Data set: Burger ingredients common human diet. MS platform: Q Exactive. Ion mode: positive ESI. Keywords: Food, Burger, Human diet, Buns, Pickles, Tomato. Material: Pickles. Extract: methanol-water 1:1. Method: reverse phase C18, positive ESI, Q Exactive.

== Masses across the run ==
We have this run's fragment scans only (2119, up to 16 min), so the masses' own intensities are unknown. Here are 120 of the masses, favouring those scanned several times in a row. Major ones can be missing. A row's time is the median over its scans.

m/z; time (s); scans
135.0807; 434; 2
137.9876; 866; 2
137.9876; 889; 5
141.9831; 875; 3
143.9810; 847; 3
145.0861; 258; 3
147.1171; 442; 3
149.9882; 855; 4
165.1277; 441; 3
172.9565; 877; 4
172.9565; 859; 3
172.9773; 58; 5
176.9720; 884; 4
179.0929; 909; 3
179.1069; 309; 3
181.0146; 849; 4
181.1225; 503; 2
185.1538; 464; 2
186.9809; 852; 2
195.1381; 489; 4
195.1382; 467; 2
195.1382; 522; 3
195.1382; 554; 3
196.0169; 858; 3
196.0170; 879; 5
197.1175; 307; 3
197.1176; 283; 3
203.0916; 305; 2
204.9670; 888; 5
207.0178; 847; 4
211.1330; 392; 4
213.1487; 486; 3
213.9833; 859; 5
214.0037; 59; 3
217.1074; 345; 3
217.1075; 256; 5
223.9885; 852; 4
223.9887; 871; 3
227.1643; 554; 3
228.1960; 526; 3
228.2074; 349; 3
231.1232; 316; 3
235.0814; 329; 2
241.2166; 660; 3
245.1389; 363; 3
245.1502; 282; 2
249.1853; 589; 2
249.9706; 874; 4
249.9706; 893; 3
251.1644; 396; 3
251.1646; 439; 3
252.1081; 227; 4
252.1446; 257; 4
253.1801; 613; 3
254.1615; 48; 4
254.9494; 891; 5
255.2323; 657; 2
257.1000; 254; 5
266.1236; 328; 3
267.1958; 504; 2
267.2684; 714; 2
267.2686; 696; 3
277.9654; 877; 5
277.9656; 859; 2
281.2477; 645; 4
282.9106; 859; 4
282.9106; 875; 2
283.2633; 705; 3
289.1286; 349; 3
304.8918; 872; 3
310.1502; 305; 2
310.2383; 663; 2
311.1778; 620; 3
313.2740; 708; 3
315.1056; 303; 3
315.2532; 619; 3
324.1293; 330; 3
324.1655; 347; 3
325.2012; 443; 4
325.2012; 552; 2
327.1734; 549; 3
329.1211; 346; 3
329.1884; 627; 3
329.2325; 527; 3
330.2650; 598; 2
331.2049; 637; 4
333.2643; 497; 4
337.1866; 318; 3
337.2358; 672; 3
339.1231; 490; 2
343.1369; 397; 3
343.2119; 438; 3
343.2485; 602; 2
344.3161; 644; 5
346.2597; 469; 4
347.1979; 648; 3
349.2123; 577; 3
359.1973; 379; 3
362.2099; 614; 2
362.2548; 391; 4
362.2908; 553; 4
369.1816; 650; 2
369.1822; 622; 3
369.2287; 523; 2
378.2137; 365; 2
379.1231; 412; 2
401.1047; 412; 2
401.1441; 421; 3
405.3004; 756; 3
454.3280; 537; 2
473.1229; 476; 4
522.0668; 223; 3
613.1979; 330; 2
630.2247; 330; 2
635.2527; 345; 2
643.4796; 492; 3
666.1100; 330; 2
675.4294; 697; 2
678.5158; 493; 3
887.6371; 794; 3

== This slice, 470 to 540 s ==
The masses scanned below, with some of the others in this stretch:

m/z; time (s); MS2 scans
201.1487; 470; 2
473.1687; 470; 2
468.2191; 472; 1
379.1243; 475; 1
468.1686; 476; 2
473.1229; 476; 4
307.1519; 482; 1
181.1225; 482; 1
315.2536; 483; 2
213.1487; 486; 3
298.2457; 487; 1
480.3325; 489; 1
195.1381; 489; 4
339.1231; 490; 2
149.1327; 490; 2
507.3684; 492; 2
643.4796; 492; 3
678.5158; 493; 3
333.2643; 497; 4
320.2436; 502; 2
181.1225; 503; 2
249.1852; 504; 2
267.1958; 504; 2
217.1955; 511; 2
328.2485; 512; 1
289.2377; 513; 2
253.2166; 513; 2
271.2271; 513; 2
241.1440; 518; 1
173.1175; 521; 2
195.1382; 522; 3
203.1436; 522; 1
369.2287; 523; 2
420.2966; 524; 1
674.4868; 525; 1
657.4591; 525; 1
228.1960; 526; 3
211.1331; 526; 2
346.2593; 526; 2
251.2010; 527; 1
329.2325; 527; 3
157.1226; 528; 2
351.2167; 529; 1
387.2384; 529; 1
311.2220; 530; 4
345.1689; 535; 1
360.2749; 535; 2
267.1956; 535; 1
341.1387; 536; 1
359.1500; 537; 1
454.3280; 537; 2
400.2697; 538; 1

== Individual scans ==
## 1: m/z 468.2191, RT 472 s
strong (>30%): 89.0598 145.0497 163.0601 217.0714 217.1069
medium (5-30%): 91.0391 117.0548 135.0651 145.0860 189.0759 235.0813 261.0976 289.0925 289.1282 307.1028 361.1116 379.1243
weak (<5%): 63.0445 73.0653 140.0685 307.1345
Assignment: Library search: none. Formula: undetermined. Small ions: 145.0860 C7H13O3+, 145.0497 C6H9O4+, 117.0548 C5H9O3+, 91.0391 C3H7O3+, 89.0598 C4H9O2+.

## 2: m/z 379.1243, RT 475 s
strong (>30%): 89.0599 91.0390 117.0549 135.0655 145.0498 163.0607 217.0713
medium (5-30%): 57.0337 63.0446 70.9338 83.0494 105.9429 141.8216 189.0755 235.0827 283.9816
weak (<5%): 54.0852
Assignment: Best ion formula, uncertain: C15H23O11+. Confidence 0.67.
Fragment ions: 57.0337 = C3H5O+; 63.0446 = C2H7O2+; 83.0494 = C5H7O+; 89.0599 = C4H9O2+; 91.0390 = C3H7O3+; 117.0549 = C5H9O3+; 135.0655 = C5H11O4+; 145.0498 = C6H9O4+; 163.0607 = C6H11O5+; 189.0755 = C8H13O5+ (loss of C7H10O6); 217.0713 = C9H13O6+ (loss of C6H10O5)
Possible structures for C15H22O11 [M+H]+ (probability): CC(O)C(=O)OC(C)C(=O)OC(C)C(=O)OC(C)C(=O)OC(C)C(=O)O, p=0.32; none of these, p=0.68

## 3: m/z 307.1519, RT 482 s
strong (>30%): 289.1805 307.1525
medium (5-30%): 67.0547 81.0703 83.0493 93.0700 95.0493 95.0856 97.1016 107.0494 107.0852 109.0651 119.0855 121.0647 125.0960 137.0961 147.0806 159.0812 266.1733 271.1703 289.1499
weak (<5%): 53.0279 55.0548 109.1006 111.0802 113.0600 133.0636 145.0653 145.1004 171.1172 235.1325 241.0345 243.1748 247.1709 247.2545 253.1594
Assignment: Best ion formula, uncertain: C15H24NaO5+. Another ion of the same compound would help confirm this. Confidence 0.90.
Fragment ions: 55.0548 = C4H7+; 67.0547 = C5H7+; 81.0703 = C6H9+; 83.0493 = C5H7O+; 93.0700 = C7H9+; 95.0493 = C6H7O+; 95.0856 = C7H11+; 97.1016 = C7H13+; 107.0494 = C7H7O+; 107.0852 = C8H11+; 109.0651 = C7H9O+ (loss of C8H15NaO4); 109.1006 = C8H13+ (loss of C7H11NaO5); 111.0802 = C7H11O+ (loss of C8H13NaO4); 113.0600 = C6H9O2+ (loss of C9H15NaO3); 119.0855 = C9H11+ (loss of C6H13NaO5); 121.0647 = C8H9O+ (loss of C7H15NaO4); 125.0960 = C8H13O+ (loss of C7H11NaO4); 133.0636 = C7H10NaO+ (loss of C8H14O4); 137.0961 = C9H13O+ (loss of C6H11NaO4); 145.0653 = C10H9O+; 147.0806 = C10H11O+; 159.0812 = C11H11O+; 171.1172 = C13H15+; 235.1325 = C14H19O3+; 307.1525 = precursor

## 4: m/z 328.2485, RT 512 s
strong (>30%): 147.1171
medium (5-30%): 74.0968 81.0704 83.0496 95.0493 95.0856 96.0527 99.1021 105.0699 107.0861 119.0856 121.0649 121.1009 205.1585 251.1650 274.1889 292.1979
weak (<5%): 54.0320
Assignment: Best ion formula, uncertain: C18H34NO4+. Confidence 0.76.
Fragment ions: 74.0968 = C4H12N+; 81.0704 = C6H9+; 83.0496 = C5H7O+; 95.0493 = C6H7O+; 95.0856 = C7H11+; 105.0699 = C8H9+; 107.0861 = C8H11+; 119.0856 = C9H11+; 121.0649 = C8H9O+; 147.1171 = C11H15+; 251.1650 = C15H23O3+

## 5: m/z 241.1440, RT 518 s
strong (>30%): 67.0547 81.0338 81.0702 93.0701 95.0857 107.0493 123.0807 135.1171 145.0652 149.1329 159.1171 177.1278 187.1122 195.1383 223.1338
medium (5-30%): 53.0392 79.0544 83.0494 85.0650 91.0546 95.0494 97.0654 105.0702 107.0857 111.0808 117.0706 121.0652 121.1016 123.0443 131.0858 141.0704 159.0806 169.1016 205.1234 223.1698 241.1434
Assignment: Tentatively the lipid FA 13:3;O2 (C13H20O4, [M+H]+). Confidence 0.66.
Fragment ions: 53.0392 = C4H5+ (loss of C9H16O4); 67.0547 = C5H7+ (loss of C8H14O4); 79.0544 = C6H7+ (loss of C7H14O4); 81.0338 = C5H5O+ (loss of C8H16O3); 81.0702 = C6H9+ (loss of C7H12O4); 83.0494 = C5H7O+ (loss of C8H14O3); 85.0650 = C5H9O+ (loss of C8H12O3); 91.0546 = C7H7+ (loss of C6H14O4); 93.0701 = C7H9+ (loss of C6H12O4); 95.0494 = C6H7O+ (loss of C7H14O3); 95.0857 = C7H11+ (loss of C6H10O4); 97.0654 = C6H9O+ (loss of C7H12O3); 105.0702 = C8H9+ (loss of C5H12O4); 107.0493 = C7H7O+ (loss of C6H14O3); 107.0857 = C8H11+ (loss of C5H10O4); 111.0808 = C7H11O+ (loss of C6H10O3); 117.0706 = C9H9+; 121.0652 = C8H9O+ (loss of C5H12O3); 123.0443 = C7H7O2+ (loss of C6H14O2); 123.0807 = C8H11O+ (loss of C5H10O3); 131.0858 = C10H11+; 141.0704 = C11H9+; 145.0652 = C10H9O+; 149.1329 = C11H17+ (loss of C2H4O4); 159.0806 = C11H11O+; 159.1171 = C12H15+; 169.1016 = C13H13+; 177.1278 = C12H17O+ (loss of CH2O2 + H2O); 187.1122 = C13H15O+ (loss of 3 H2O); 195.1383 = C12H19O2+ (loss of CH2O2); 205.1234 = C13H17O2+ (loss of 2 H2O); 223.1338 = C13H19O3+ (loss of H2O); 241.1434 = precursor

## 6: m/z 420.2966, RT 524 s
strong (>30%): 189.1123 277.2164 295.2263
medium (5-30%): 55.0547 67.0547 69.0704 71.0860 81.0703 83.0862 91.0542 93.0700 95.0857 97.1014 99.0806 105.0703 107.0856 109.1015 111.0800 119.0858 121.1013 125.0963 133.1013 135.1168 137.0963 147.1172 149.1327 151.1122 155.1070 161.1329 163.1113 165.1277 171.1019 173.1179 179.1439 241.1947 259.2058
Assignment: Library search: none. Candidate ion formulas, none certain: C21H42NO7+ 0.79. Under C21H42NO7+: assigned product ions: 295.2263 C18H31O3+, 277.2164 C18H29O2+, 259.2058 C18H27O+, 241.1947 C18H25+, 189.1123 C9H17O4+, 179.1439 C12H19O+, 173.1179 C9H17O3+, 171.1019 C9H15O3+, 165.1277 C11H17O+, 163.1113 C11H15O+, 161.1329 C12H17+, 155.1070 C9H15O2+, 151.1122 C10H15O+, 149.1327 C11H17+, 147.1172 C11H15+, 137.0963 C9H13O+, 125.0963 C8H13O+, 119.0858 C9H11+, 111.0800 C7H11O+, 109.1015 C8H13+, 107.0856 C8H11+, 105.0703 C8H9+, 99.0806 C6H11O+, 97.1014 C7H13+, 95.0857 C7H11+, 93.0700 C7H9+, 91.0542 C7H7+, 83.0862 C6H11+, 81.0703 C6H9+, 71.0860 C5H11+, 69.0704 C5H9+, 67.0547 C5H7+, 55.0547 C4H7+.

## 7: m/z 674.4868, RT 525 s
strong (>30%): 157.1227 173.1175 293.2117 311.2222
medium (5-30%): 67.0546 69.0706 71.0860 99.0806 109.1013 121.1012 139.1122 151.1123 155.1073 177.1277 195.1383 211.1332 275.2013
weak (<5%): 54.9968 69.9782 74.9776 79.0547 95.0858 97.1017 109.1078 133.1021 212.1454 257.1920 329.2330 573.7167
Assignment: Best ion formula, uncertain: C36H68NO10+. Confidence 0.50.
Fragment ions: 67.0546 = C5H7+; 69.0706 = C5H9+; 71.0860 = C5H11+; 99.0806 = C6H11O+; 109.1013 = C8H13+; 139.1122 = C9H15O+; 151.1123 = C10H15O+; 155.1073 = C9H15O2+; 157.1227 = C9H17O2+; 173.1175 = C9H17O3+; 177.1277 = C12H17O+; 195.1383 = C12H19O2+; 211.1332 = C12H19O3+; 275.2013 = C18H27O2+; 293.2117 = C18H29O3+; 311.2222 = C18H31O4+; 329.2330 = C18H33O5+

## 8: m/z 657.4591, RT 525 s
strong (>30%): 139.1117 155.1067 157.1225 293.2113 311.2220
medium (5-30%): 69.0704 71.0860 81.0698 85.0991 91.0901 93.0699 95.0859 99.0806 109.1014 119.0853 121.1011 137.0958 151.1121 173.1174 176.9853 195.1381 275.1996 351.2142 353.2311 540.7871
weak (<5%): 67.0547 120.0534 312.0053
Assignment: Composition C36H65O10+; not identified further. Confidence 0.98.
Fragment ions: 67.0547 = C5H7+; 69.0704 = C5H9+; 71.0860 = C5H11+; 81.0698 = C6H9+; 93.0699 = C7H9+; 95.0859 = C7H11+; 99.0806 = C6H11O+; 109.1014 = C8H13+; 119.0853 = C9H11+; 137.0958 = C9H13O+; 139.1117 = C9H15O+; 151.1121 = C10H15O+; 155.1067 = C9H15O2+; 157.1225 = C9H17O2+; 173.1174 = C9H17O3+; 195.1381 = C12H19O2+; 293.2113 = C18H29O3+; 311.2220 = C18H31O4+

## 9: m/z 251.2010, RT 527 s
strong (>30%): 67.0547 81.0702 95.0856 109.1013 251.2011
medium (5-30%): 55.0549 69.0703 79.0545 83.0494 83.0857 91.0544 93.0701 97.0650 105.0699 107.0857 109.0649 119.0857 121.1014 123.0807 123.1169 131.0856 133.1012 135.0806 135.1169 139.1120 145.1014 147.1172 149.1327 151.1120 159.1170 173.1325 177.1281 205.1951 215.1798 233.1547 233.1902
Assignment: Composition C16H27O2+; not identified further. Confidence 1.00. Likely class: Fatty Acyls.
Fragment ions: 55.0549 = C4H7+ (loss of C12H20O2); 67.0547 = C5H7+ (loss of C11H20O2); 69.0703 = C5H9+ (loss of C11H18O2); 79.0545 = C6H7+ (loss of C10H20O2); 81.0702 = C6H9+ (loss of C10H18O2); 83.0494 = C5H7O+ (loss of C11H20O); 83.0857 = C6H11+ (loss of C10H16O2); 91.0544 = C7H7+ (loss of C9H20O2); 93.0701 = C7H9+ (loss of C9H18O2); 95.0856 = C7H11+ (loss of C9H16O2); 97.0650 = C6H9O+ (loss of C10H18O); 105.0699 = C8H9+ (loss of C8H18O2); 107.0857 = C8H11+ (loss of C8H16O2); 109.0649 = C7H9O+ (loss of C9H18O); 109.1013 = C8H13+ (loss of C8H14O2); 119.0857 = C9H11+ (loss of C7H16O2); 123.0807 = C8H11O+ (loss of C8H16O); 123.1169 = C9H15+ (loss of C7H12O2); 131.0856 = C10H11+; 135.0806 = C9H11O+ (loss of C7H16O); 139.1120 = C9H15O+ (loss of C7H12O); 147.1172 = C11H15+ (loss of C5H12O2); 149.1327 = C11H17+ (loss of C5H10O2); 151.1120 = C10H15O+ (loss of C6H12O); 173.1325 = C13H17+; 177.1281 = C12H17O+ (loss of C4H10O); 205.1951 = C15H25+ (loss of CH2O2); 215.1798 = C16H23+ (loss of 2 H2O); 233.1902 = C16H25O+ (loss of H2O); 251.2011 = precursor

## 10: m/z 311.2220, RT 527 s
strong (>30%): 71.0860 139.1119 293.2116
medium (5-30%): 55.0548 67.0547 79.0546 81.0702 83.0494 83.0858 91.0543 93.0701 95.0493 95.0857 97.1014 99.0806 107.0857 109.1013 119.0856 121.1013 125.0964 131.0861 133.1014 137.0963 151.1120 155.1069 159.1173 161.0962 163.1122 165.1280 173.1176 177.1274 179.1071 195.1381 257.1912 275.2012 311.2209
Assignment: Composition C18H31O4+; not identified further. Confidence 1.00.
Fragment ions: 55.0548 = C4H7+; 67.0547 = C5H7+; 71.0860 = C5H11+; 79.0546 = C6H7+; 81.0702 = C6H9+; 83.0494 = C5H7O+; 83.0858 = C6H11+; 91.0543 = C7H7+; 93.0701 = C7H9+; 95.0493 = C6H7O+; 95.0857 = C7H11+; 97.1014 = C7H13+; 99.0806 = C6H11O+; 107.0857 = C8H11+; 109.1013 = C8H13+; 119.0856 = C9H11+ (loss of C9H20O4); 125.0964 = C8H13O+ (loss of C10H18O3); 131.0861 = C10H11+; 137.0963 = C9H13O+ (loss of C9H18O3); 139.1119 = C9H15O+ (loss of C9H16O3); 151.1120 = C10H15O+ (loss of C8H16O3); 155.1069 = C9H15O2+ (loss of C9H16O2); 159.1173 = C12H15+; 161.0962 = C11H13O+; 163.1122 = C11H15O+ (loss of C7H16O3); 165.1280 = C11H17O+ (loss of C7H14O3); 173.1176 = C9H17O3+ (loss of C9H14O); 177.1274 = C12H17O+ (loss of C6H14O3); 179.1071 = C11H15O2+ (loss of C7H16O2); 195.1381 = C12H19O2+ (loss of C6H12O2); 257.1912 = C18H25O+ (loss of 3 H2O); 275.2012 = C18H27O2+ (loss of 2 H2O); 293.2116 = C18H29O3+ (loss of H2O); 311.2209 = precursor

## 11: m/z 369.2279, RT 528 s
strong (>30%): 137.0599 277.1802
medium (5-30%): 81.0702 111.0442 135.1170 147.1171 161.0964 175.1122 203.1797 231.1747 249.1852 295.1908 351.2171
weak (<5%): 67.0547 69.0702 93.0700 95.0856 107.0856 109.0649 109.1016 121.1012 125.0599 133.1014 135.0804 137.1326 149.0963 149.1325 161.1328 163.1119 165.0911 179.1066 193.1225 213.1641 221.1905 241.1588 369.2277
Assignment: Composition C20H33O6+; not identified further. Confidence 0.92.
Fragment ions: 81.0702 = C6H9+; 111.0442 = C6H7O2+; 137.0599 = C8H9O2+; 147.1171 = C11H15+; 149.0963 = C10H13O+; 161.0964 = C11H13O+; 163.1119 = C11H15O+; 175.1122 = C12H15O+ (loss of C8H18O5); 203.1797 = C15H23+ (loss of C5H10O6); 231.1747 = C16H23O+ (loss of C4H10O5); 249.1852 = C16H25O2+ (loss of C4H8O4); 277.1802 = C17H25O3+ (loss of C3H8O3); 295.1908 = C17H27O4+ (loss of C3H6O2); 351.2171 = C20H31O5+ (loss of H2O); 369.2277 = precursor

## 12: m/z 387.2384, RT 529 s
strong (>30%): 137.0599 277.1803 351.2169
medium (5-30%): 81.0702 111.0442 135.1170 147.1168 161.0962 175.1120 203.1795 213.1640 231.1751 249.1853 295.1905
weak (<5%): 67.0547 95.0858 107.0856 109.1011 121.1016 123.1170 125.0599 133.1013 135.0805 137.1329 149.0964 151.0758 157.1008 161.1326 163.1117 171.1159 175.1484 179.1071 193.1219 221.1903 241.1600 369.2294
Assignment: Ion C20H35O7+, likely [M+H]+ of C20H34O7; structure open. Confidence 0.74.
Fragment ions: 81.0702 = C6H9+; 111.0442 = C6H7O2+; 137.0599 = C8H9O2+; 137.1329 = C10H17+; 147.1168 = C11H15+; 149.0964 = C10H13O+; 161.0962 = C11H13O+; 175.1120 = C12H15O+; 203.1795 = C15H23+ (loss of C5H12O7); 249.1853 = C16H25O2+ (loss of C4H10O5); 277.1803 = C17H25O3+; 295.1905 = C17H27O4+ (loss of C3H8O3); 351.2169 = C20H31O5+ (loss of 2 H2O)
Possible structures for C20H34O7 [M+H]+ (probability): CC1=C(C)C(O)(CCCCCCCCCCC(=O)OCC(O)CO)OC1=O (in silico), p=0.15; none of these, p=0.85

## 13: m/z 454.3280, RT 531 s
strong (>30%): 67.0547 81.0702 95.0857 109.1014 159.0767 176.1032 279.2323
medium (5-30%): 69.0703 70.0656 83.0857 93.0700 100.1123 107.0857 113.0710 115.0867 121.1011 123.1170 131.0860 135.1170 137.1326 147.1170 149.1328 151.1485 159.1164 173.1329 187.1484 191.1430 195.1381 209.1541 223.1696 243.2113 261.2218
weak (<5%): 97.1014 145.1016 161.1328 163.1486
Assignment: Best ion formula, uncertain: C24H44N3O5+. Confidence 0.55.
Fragment ions: 67.0547 = C5H7+; 69.0703 = C5H9+; 70.0656 = C4H8N+; 81.0702 = C6H9+; 83.0857 = C6H11+; 93.0700 = C7H9+; 95.0857 = C7H11+; 97.1014 = C7H13+; 100.1123 = C6H14N+; 107.0857 = C8H11+; 109.1014 = C8H13+; 113.0710 = C5H9N2O+; 115.0867 = C5H11N2O+; 123.1170 = C9H15+; 131.0860 = C10H11+; 137.1326 = C10H17+; 145.1016 = C11H13+; 147.1170 = C11H15+; 149.1328 = C11H17+; 151.1485 = C11H19+; 159.0767 = C6H11N2O3+; 159.1164 = C12H15+; 161.1328 = C12H17+; 163.1486 = C12H19+; 173.1329 = C13H17+; 176.1032 = C6H14N3O3+; 187.1484 = C14H19+; 191.1430 = C13H19O+; 195.1381 = C12H19O2+; 209.1541 = C13H21O2+; 223.1696 = C14H23O2+; 243.2113 = C18H27+; 261.2218 = C18H29O+ (loss of C6H15N3O4); 279.2323 = C18H31O2+ (loss of C6H13N3O3)

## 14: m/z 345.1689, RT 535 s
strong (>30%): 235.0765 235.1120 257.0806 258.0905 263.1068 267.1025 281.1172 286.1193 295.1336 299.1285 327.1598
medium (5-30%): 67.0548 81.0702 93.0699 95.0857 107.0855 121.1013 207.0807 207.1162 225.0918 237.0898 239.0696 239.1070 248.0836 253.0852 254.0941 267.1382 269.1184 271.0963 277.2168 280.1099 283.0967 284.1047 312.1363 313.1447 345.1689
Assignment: Ion C20H25O5+, likely [M+H]+ of C20H24O5; structure open. Confidence 0.98. Likely class: Benzene and substituted derivatives.
Fragment ions: 67.0548 = C5H7+; 81.0702 = C6H9+; 93.0699 = C7H9+; 95.0857 = C7H11+; 107.0855 = C8H11+; 207.1162 = C16H15+ (loss of C4H10O5); 225.0918 = C15H13O2+ (loss of C5H12O3); 235.1120 = C17H15O+; 239.1070 = C16H15O2+ (loss of C4H10O3); 248.0836 = C17H12O2+•; 254.0941 = C16H14O3+•; 257.0806 = C15H13O4+ (loss of C5H12O); 263.1068 = C18H15O2+; 267.1025 = C17H15O3+; 267.1382 = C18H19O2+ (loss of C2H6O3); 269.1184 = C17H17O3+ (loss of C3H8O2); 271.0963 = C16H15O4+ (loss of C4H10O); 280.1099 = C18H16O3+•; 281.1172 = C18H17O3+; 283.0967 = C17H15O4+; 284.1047 = C17H16O4+•; 295.1336 = C19H19O3+; 299.1285 = C18H19O4+ (loss of C2H6O); 312.1363 = C19H20O4+•; 313.1447 = C19H21O4+ (loss of CH4O); 327.1598 = C20H23O4+ (loss of H2O); 345.1689 = precursor
Possible structures for C20H24O5 [M+H]+ (probability): C=CCc1cc(OC)c(O)c(-c2cc(CC(C)O)cc(OC)c2O)c1 (in silico), p=0.07; C=CCc1cc(OC)c(O)c(-c2cc(CCCO)cc(OC)c2O)c1 (in silico), p=0.04; none of these, p=0.89

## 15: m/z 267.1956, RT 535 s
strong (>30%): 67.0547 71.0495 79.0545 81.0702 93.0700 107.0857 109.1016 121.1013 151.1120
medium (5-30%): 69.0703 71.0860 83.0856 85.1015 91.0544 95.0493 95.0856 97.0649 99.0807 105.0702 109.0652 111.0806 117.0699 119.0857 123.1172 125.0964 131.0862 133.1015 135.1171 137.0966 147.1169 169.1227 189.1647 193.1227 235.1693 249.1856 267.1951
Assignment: Level 3: related to FA 18:3;O, with -C2H4 (-28.0313 Da). Likely C16H26O3, observed as [M+H]+. Likely change: C2H4 fewer (chain two carbons shorter). The formula is firmer than the structure.
Fragment ions: 67.0547 = C5H7+; 69.0703 = C5H9+ (loss of C11H18O3); 71.0495 = C4H7O+ (loss of C12H20O2); 71.0860 = C5H11+ (loss of C11H16O3); 79.0545 = C6H7+ (loss of C10H20O3); 81.0702 = C6H9+ (loss of C10H18O3); 83.0856 = C6H11+ (loss of C10H16O3); 85.1015 = C6H13+ (loss of C10H14O3); 91.0544 = C7H7+ (loss of C9H20O3); 93.0700 = C7H9+ (loss of C9H18O3); 95.0493 = C6H7O+ (loss of C10H20O2); 95.0856 = C7H11+ (loss of C9H16O3); 97.0649 = C6H9O+ (loss of C10H18O2); 99.0807 = C6H11O+ (loss of C10H16O2); 105.0702 = C8H9+ (loss of C8H18O3); 107.0857 = C8H11+ (loss of C8H16O3); 109.0652 = C7H9O+ (loss of C9H18O2); 109.1016 = C8H13+ (loss of C8H14O3); 117.0699 = C9H9+; 119.0857 = C9H11+ (loss of C7H16O3); 123.1172 = C9H15+ (loss of C7H12O3); 125.0964 = C8H13O+ (loss of C8H14O2); 131.0862 = C10H11+; 137.0966 = C9H13O+ (loss of C7H14O2); 147.1169 = C11H15+ (loss of C5H12O3); 151.1120 = C10H15O+ (loss of C6H12O2); 249.1856 = C16H25O2+ (loss of H2O); 267.1951 = precursor

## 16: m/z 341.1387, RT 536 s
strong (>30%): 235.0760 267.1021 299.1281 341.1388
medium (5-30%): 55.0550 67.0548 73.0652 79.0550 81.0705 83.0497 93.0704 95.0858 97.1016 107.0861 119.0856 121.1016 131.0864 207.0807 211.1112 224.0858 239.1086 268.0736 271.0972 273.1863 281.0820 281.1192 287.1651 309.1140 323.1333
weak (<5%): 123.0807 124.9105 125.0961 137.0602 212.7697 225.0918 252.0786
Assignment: Composition C20H21O5+; not identified further. Confidence 0.99.
Fragment ions: 55.0550 = C4H7+; 67.0548 = C5H7+; 73.0652 = C4H9O+; 79.0550 = C6H7+; 81.0705 = C6H9+; 83.0497 = C5H7O+; 93.0704 = C7H9+; 95.0858 = C7H11+; 97.1016 = C7H13+; 107.0861 = C8H11+; 119.0856 = C9H11+; 123.0807 = C8H11O+; 125.0961 = C8H13O+; 131.0864 = C10H11+; 137.0602 = C8H9O2+; 207.0807 = C15H11O+ (loss of C5H10O4); 211.1112 = C15H15O+ (loss of C5H6O4); 225.0918 = C15H13O2+ (loss of C5H8O3); 235.0760 = C16H11O2+ (loss of C4H10O3); 267.1021 = C17H15O3+ (loss of C3H6O2); 268.0736 = C16H12O4+•; 271.0972 = C16H15O4+ (loss of C4H6O); 281.0820 = C17H13O4+ (loss of C3H8O); 299.1281 = C18H19O4+ (loss of C2H2O); 341.1388 = precursor

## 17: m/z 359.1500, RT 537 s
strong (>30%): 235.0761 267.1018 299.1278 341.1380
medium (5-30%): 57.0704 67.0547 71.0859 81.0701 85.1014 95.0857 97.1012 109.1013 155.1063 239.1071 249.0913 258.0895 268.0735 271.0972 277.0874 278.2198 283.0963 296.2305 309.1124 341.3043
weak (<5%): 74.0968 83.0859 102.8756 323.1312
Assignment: Ion C20H23O6+, likely [M+H]+ of C20H22O6; structure open. Confidence 0.95.
Fragment ions: 57.0704 = C4H9+; 67.0547 = C5H7+; 71.0859 = C5H11+; 81.0701 = C6H9+; 83.0859 = C6H11+; 85.1014 = C6H13+; 95.0857 = C7H11+; 97.1012 = C7H13+; 109.1013 = C8H13+; 155.1063 = C9H15O2+; 239.1071 = C16H15O2+ (loss of C4H8O4); 249.0913 = C17H13O2+; 258.0895 = C15H14O4+•; 267.1018 = C17H15O3+ (loss of C3H8O3); 268.0735 = C16H12O4+•; 271.0972 = C16H15O4+ (loss of C4H8O2); 283.0963 = C17H15O4+ (loss of C3H8O2); 299.1278 = C18H19O4+ (loss of C2H4O2); 309.1124 = C19H17O4+; 341.1380 = C20H21O5+ (loss of H2O)
Possible structures for C20H22O6 [M+H]+ (probability): COc1cc(CC2CO2)cc(-c2cc(CC3CO3)cc(OC)c2O)c1O, p=0.10; COc1cc(C=CCO)cc(-c2cc(C=CCO)cc(OC)c2O)c1O, p=0.10; none of these, p=0.80

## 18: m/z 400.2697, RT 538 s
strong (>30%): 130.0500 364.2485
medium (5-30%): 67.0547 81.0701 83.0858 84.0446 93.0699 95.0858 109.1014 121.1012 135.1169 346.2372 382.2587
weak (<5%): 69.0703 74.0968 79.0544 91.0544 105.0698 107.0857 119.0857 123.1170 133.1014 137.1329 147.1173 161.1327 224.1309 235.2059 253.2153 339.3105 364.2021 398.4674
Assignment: Composition C21H38NO6+; not identified further. Confidence 0.99.
Fragment ions: 67.0547 = C5H7+; 69.0703 = C5H9+; 74.0968 = C4H12N+; 81.0701 = C6H9+; 83.0858 = C6H11+; 84.0446 = C4H6NO+; 93.0699 = C7H9+; 95.0858 = C7H11+; 107.0857 = C8H11+; 109.1014 = C8H13+; 130.0500 = C5H8NO3+; 346.2372 = C21H32NO3+ (loss of 3 H2O); 364.2485 = C21H34NO4+ (loss of 2 H2O); 382.2587 = C21H36NO5+ (loss of H2O)
Possible structures for C21H37NO6 [M+H]+ (probability): O=C(O)C1CCC(=O)N1C(=O)CCCCCCCCCCCCCC(O)CO (in silico), p=0.04; CCCCCCC(O)C(O)CCCCCCCC(=O)N1C(=O)CCC1C(=O)O (in silico), p=0.04; O=C(O)C1CCC(=O)N1C(=O)CCCCCCCCC(O)CCCCCCO (in silico), p=0.03; none of these, p=0.89

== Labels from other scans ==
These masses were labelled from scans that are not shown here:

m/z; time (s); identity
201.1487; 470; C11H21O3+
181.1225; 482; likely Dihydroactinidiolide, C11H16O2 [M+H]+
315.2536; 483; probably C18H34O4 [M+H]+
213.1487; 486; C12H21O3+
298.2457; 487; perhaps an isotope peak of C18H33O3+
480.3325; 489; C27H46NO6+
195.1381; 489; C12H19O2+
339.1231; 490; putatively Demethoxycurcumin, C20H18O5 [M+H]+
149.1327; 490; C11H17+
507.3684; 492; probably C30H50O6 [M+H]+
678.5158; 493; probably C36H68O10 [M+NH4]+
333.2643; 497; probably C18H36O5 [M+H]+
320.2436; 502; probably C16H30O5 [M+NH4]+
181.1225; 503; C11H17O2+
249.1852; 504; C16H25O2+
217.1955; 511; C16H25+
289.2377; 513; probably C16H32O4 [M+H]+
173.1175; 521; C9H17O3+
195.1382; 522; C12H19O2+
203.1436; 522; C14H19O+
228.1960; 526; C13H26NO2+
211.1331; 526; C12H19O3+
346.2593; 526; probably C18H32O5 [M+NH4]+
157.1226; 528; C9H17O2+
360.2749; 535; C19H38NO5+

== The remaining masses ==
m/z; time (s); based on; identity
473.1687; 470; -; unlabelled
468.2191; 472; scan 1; unlabelled
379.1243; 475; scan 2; tentatively C15H23O11+
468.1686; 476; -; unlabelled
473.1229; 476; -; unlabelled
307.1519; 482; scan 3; tentatively C15H24NaO5+
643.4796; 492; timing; probably [M+H-H2O]+ of the molecule that gives 678.5158 (C36H68O10)
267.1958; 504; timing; probably [M+H-2H2O]+ of the molecule that gives 320.2436 (C16H30O5)
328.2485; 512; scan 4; tentatively C18H34NO4+
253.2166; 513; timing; probably [M+H-2H2O]+ of the molecule that gives 289.2377 (C16H32O4)
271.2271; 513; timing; probably [M+H-H2O]+ of the molecule that gives 289.2377 (C16H32O4)
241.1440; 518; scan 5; tentatively FA 13:3;O2, C13H20O4 [M+H]+
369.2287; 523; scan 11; C20H33O6+
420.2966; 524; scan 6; unlabelled
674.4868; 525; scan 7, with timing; probably [2M+NH4]+ of the molecule that gives 346.2593 (C18H32O5)
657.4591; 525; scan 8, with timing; probably [2M+H]+ of the molecule that gives 346.2593 (C18H32O5)
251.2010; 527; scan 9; C16H27O2+
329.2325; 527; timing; probably [M+H]+ of the molecule that gives 346.2593 (C18H32O5)
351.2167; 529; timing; probably [M+H-2H2O]+ of the molecule that gives 387.2384 (C20H34O7)
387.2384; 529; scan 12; probably C20H34O7 [M+H]+
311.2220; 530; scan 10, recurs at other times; C18H31O4+ (perhaps background, or a peak's tail)
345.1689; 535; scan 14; probably C20H24O5 [M+H]+
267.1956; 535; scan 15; probably C16H26O3 [M+H]+
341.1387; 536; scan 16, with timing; probably [M+H-H2O]+ of the molecule that gives 359.1500 (C20H22O6)
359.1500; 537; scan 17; probably C20H22O6 [M+H]+
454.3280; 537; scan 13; tentatively C24H44N3O5+
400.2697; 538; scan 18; C21H38NO6+

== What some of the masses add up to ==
- At 493 s, 2 masses probably come from one molecule, C36H68O10: 678.5158 [M+NH4]+ and 643.4796 [M+H-H2O]+.
- At 502 s, 2 masses probably come from one molecule, C16H30O5: 320.2436 [M+NH4]+ and 267.1958 [M+H-2H2O]+.
- At 513 s, 3 masses probably come from one molecule, C16H32O4: 289.2377 [M+H]+, 271.2271 [M+H-H2O]+ and 253.2166 [M+H-2H2O]+.
- At 526 s, 4 masses probably come from one molecule, C18H32O5: 346.2593 [M+NH4]+, 329.2325 [M+H]+, 657.4591 [2M+H]+ and 674.4868 [2M+NH4]+.
- At 529 s, 2 masses probably come from one molecule, C20H34O7: 387.2384 [M+H]+ and 351.2167 [M+H-2H2O]+.
- At 537 s, 2 masses probably come from one molecule, C20H22O6: 359.1500 [M+H]+ and 341.1387 [M+H-H2O]+.